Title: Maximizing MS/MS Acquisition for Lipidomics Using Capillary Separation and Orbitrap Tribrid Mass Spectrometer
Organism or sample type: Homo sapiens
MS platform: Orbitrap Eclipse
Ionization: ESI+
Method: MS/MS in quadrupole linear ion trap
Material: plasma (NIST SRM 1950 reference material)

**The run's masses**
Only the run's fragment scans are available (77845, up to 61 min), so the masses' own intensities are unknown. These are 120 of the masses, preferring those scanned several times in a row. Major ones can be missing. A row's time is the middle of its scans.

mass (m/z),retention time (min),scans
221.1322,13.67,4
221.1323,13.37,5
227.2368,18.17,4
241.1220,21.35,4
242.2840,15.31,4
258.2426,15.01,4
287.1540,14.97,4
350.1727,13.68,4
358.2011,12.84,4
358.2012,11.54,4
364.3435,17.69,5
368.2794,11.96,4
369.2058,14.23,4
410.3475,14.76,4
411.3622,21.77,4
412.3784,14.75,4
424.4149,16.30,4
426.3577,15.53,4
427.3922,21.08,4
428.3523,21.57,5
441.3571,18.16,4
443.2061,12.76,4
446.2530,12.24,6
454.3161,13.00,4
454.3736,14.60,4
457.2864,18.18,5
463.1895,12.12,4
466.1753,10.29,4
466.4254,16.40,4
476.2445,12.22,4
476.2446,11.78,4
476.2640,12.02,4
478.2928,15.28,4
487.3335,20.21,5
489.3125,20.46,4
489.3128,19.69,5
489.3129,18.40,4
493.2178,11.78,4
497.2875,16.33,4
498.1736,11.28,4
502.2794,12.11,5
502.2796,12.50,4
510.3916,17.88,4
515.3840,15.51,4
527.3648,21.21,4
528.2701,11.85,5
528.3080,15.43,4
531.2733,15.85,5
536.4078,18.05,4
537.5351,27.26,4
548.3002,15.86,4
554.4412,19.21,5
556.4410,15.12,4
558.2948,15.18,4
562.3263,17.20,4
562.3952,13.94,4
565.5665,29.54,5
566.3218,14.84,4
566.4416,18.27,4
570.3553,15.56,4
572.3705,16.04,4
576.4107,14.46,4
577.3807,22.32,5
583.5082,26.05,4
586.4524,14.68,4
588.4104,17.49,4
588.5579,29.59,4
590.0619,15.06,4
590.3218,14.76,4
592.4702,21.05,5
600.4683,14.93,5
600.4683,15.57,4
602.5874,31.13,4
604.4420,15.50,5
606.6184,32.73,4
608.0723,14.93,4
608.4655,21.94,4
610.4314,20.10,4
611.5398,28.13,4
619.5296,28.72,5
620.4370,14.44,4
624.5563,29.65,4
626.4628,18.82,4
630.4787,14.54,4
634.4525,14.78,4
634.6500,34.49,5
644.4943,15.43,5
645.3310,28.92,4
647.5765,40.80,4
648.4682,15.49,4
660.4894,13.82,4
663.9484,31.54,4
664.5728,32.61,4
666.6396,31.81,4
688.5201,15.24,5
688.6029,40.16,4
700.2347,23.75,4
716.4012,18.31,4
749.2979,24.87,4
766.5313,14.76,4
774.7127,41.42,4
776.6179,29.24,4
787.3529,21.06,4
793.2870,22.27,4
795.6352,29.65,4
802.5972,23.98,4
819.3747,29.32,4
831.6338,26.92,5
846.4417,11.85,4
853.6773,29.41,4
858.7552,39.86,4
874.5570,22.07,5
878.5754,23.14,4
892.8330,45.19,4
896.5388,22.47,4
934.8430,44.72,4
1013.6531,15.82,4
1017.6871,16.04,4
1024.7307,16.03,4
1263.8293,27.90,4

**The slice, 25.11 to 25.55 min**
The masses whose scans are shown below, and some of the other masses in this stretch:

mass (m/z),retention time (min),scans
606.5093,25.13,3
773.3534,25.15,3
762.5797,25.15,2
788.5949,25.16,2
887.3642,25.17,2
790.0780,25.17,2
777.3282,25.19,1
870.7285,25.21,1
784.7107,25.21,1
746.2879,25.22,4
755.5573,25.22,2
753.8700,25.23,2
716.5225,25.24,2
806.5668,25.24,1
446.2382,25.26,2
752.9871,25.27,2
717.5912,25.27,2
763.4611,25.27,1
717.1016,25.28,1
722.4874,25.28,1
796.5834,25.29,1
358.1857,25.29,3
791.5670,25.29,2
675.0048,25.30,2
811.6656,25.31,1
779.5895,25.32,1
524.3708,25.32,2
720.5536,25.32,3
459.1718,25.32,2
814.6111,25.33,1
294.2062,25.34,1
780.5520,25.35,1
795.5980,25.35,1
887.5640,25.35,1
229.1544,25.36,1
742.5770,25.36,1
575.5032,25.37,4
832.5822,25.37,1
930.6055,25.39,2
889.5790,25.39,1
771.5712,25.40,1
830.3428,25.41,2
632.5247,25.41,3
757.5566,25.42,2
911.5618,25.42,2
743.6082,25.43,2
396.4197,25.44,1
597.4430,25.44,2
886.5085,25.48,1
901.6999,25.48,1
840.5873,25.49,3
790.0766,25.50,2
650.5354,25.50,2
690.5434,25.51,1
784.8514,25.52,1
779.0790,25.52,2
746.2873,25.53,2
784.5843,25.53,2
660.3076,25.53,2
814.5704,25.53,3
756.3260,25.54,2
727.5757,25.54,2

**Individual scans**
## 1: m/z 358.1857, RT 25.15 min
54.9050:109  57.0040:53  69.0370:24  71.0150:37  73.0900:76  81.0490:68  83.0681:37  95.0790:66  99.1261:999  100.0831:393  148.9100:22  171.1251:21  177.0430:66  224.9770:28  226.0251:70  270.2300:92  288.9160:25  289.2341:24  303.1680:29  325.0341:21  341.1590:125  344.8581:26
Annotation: Ion formula probably C17H28NO7+. This scan alone may not settle the call. Some main peaks are unassigned, so the spectrum may be mixed.

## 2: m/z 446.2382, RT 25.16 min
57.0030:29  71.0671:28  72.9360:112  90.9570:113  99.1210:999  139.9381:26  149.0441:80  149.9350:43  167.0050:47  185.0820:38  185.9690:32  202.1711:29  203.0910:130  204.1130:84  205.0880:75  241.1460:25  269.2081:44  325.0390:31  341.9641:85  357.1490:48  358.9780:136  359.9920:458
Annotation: Ion formula probably C21H36NO9+. This scan alone may not settle the call. Some main peaks are unassigned, so the spectrum may be mixed.

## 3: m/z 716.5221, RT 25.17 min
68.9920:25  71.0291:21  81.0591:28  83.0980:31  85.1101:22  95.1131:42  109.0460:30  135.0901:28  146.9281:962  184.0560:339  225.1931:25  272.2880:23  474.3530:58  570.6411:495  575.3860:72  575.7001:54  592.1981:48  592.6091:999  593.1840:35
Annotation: Ion formula C39H75NO8P+; adduct and structure open. This scan alone may not settle the call. Some main peaks are unassigned, so the spectrum may be mixed.

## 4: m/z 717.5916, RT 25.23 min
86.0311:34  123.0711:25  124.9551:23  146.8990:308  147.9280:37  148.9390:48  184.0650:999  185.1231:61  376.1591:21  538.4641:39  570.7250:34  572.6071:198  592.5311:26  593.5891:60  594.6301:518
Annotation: Ion formula probably C40H82N2O6P+.

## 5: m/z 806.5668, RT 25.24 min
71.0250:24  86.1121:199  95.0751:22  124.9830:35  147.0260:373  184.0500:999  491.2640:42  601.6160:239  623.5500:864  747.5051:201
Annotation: Ion formula probably C46H81NO8P+. This scan alone may not settle the call.

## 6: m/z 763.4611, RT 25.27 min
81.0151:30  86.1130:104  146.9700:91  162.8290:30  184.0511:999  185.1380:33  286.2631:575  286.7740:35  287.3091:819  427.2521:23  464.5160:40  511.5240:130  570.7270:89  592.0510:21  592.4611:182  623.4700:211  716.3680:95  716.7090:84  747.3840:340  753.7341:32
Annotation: Ion formula probably C40H68NaO12+. Estimated probability 0.69.
Peak assignments: 184.0511 = C12H8O2+•

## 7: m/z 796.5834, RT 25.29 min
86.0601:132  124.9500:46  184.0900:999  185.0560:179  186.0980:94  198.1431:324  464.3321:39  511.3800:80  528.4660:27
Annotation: Ion formula C45H83NO8P+; adduct and structure open. This scan alone may not settle the call.

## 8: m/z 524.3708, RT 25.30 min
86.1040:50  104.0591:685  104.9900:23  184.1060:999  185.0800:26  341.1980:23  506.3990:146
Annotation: Ion formula C26H55NO7P+; adduct and structure open. This scan alone may not settle the call.

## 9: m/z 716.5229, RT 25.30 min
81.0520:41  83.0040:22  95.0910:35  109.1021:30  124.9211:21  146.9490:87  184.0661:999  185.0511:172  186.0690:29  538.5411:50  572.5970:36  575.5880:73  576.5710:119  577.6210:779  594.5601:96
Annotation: Ion formula probably C39H75NO8P+. This scan alone may not settle the call.

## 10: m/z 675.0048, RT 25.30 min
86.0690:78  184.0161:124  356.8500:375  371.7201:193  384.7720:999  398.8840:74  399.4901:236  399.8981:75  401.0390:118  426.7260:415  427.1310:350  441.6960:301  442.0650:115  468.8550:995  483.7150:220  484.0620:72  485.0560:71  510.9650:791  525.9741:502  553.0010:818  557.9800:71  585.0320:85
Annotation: Reads as inorganic or metal-containing ion. Estimated probability 0.65.

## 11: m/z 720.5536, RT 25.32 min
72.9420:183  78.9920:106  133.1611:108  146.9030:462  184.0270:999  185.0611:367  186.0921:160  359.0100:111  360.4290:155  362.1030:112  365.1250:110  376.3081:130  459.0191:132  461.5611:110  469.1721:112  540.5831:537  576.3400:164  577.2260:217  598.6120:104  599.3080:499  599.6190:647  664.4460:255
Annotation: Tentatively 1-palmitoyl-2-oleoyl-glycero-3-phosphoethanol, CCCCCCCCC=CCCCCCCCC(=O)OC(COC(=O)CCCCCCCCCCCCCCC)COP(=O)(O)OCC or a related isomer (C39H75O8P, [M+NH4]+). Some main peaks are unassigned, so the spectrum may be mixed.

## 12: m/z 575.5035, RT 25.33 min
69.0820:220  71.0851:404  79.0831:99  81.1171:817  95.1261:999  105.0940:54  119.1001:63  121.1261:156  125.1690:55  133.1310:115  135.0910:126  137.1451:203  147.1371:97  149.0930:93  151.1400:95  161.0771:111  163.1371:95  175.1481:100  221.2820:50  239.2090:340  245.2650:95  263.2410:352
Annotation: Ion formula C37H67O4+; adduct and structure open. This scan alone may not settle the call.

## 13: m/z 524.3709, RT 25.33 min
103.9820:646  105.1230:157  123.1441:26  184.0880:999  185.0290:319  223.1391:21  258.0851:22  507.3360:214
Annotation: Ion formula C26H55NO7P+; adduct and structure open. This scan alone may not settle the call.

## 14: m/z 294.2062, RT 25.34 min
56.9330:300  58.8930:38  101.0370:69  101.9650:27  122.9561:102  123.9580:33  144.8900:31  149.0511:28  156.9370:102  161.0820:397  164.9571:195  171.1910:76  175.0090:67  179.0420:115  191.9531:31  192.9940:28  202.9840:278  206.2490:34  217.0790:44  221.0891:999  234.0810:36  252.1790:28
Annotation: Ion formula probably C17H28NO3+. Some main peaks are unassigned, so the spectrum may be mixed.

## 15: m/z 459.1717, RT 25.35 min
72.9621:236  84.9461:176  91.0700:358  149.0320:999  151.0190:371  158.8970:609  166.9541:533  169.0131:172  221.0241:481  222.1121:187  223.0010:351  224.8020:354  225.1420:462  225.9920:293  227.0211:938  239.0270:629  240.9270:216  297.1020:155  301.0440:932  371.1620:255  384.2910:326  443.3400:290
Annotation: No confident match or formula.

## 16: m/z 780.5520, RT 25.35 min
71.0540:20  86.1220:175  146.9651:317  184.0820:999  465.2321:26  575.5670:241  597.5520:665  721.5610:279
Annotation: Ion formula probably C42H80NNaO8P+. This scan alone may not settle the call.

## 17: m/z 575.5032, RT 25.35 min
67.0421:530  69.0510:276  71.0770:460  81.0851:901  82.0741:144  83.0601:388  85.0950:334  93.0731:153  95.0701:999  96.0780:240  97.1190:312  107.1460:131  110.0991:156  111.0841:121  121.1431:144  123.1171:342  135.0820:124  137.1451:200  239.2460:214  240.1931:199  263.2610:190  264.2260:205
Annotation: Ion formula C37H67O4+; adduct and structure open. This scan alone may not settle the call. Some main peaks are unassigned, so the spectrum may be mixed.

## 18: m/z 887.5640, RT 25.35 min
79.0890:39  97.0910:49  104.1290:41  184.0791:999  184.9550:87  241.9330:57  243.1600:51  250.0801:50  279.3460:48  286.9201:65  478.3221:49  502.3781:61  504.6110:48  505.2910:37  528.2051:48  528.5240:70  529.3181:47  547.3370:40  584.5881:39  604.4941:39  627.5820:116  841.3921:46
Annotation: Ion formula probably C47H84O13P+. This ion alone may not settle the call. Some main peaks are unassigned, so the spectrum may be mixed.

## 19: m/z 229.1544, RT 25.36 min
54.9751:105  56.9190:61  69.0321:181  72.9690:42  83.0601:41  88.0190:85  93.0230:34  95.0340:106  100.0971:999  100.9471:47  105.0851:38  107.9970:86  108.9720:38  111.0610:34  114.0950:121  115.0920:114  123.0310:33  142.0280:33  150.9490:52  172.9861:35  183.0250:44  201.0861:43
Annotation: Ion formula probably C11H21N2O3+. This scan alone may not settle the call.

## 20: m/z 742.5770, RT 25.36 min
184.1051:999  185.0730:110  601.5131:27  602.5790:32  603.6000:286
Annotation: Ion formula probably C42H81NO7P+. This scan alone may not settle the call. Some main peaks are unassigned, so the spectrum may be mixed.

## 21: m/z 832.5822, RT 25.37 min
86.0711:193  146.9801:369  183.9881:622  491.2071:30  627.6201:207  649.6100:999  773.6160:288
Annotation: Ion formula probably C48H83NO8P+. This scan alone may not settle the call.

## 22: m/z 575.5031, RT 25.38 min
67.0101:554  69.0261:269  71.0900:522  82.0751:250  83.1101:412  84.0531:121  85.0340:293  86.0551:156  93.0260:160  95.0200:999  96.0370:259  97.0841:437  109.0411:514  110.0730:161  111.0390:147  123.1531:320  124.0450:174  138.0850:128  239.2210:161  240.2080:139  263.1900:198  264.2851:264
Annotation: Ion formula C37H67O4+; adduct and structure open. This scan alone may not settle the call. Some main peaks are unassigned, so the spectrum may be mixed.

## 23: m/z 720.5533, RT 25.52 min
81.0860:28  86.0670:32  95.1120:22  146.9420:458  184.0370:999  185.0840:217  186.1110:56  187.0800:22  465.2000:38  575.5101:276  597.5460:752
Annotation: Likely the lipid PC 31:0 (C39H78NO8P, [M+H]+).

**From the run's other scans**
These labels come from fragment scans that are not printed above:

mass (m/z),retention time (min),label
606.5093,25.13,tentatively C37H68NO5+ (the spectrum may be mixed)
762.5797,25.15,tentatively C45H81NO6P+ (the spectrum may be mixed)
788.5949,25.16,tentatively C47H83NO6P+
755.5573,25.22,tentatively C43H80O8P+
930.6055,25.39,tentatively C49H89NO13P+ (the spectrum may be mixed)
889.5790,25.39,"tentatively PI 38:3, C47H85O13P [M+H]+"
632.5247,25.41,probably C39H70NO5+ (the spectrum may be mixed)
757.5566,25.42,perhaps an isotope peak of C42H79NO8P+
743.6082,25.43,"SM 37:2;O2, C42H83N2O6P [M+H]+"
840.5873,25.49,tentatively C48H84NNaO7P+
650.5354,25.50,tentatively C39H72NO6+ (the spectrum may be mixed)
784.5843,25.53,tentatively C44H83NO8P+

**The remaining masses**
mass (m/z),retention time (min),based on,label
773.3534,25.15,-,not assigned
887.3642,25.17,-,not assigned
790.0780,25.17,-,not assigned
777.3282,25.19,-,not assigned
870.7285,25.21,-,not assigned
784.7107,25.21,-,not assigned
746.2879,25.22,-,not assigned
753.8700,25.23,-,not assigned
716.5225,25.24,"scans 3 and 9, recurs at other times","probably C39H75NO8P+ (the spectrum may be mixed) (perhaps background, or a peak's tail)"
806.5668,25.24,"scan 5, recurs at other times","tentatively C46H81NO8P+ (perhaps background, or a peak's tail)"
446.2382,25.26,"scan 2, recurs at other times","tentatively C21H36NO9+ (the spectrum may be mixed) (perhaps background, or a peak's tail)"
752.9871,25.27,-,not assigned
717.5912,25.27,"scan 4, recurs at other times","tentatively C40H82N2O6P+ (perhaps background, or a peak's tail)"
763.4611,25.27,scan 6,tentatively C40H68NaO12+
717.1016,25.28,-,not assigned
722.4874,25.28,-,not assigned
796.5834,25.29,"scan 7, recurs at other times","probably C45H83NO8P+ (perhaps background, or a peak's tail)"
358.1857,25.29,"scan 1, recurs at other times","tentatively C17H28NO7+ (the spectrum may be mixed) (perhaps background, or a peak's tail)"
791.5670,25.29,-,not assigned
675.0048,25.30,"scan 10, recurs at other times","probably an inorganic or metal-containing ion (perhaps background, or a peak's tail)"
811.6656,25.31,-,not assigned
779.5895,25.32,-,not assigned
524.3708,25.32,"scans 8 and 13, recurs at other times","probably C26H55NO7P+ (perhaps background, or a peak's tail)"
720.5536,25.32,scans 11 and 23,"likely PC 31:0, C39H78NO8P [M+H]+"
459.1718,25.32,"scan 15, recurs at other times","not assigned (perhaps background, or a peak's tail)"
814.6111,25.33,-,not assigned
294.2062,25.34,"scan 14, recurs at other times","tentatively C17H28NO3+ (the spectrum may be mixed) (perhaps background, or a peak's tail)"
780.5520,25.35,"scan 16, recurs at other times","tentatively C42H80NNaO8P+ (perhaps background, or a peak's tail)"
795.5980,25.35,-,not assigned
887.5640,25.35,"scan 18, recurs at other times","tentatively C47H84O13P+ (the spectrum may be mixed) (perhaps background, or a peak's tail)"
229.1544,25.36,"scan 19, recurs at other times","tentatively C11H21N2O3+ (perhaps background, or a peak's tail)"
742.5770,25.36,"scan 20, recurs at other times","tentatively C42H81NO7P+ (the spectrum may be mixed) (perhaps background, or a peak's tail)"
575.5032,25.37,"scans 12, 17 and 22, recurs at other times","probably C37H67O4+ (perhaps background, or a peak's tail)"
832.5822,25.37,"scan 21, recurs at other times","tentatively C48H83NO8P+ (perhaps background, or a peak's tail)"
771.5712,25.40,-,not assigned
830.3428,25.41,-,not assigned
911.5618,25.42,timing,probably [M+Na]+ of the molecule that gives 889.5790 (tentatively PI 38:3)
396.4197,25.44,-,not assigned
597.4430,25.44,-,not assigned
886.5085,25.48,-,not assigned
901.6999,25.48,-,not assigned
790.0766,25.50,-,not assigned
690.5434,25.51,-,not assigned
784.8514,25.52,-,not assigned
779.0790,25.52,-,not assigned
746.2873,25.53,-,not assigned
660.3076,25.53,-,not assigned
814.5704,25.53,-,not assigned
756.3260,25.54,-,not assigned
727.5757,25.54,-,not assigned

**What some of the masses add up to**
- At 25.39 min, 2 masses probably come from one molecule, tentatively PI 38:3 (C47H85O13P): 889.5790 [M+H]+ and 911.5618 [M+Na]+.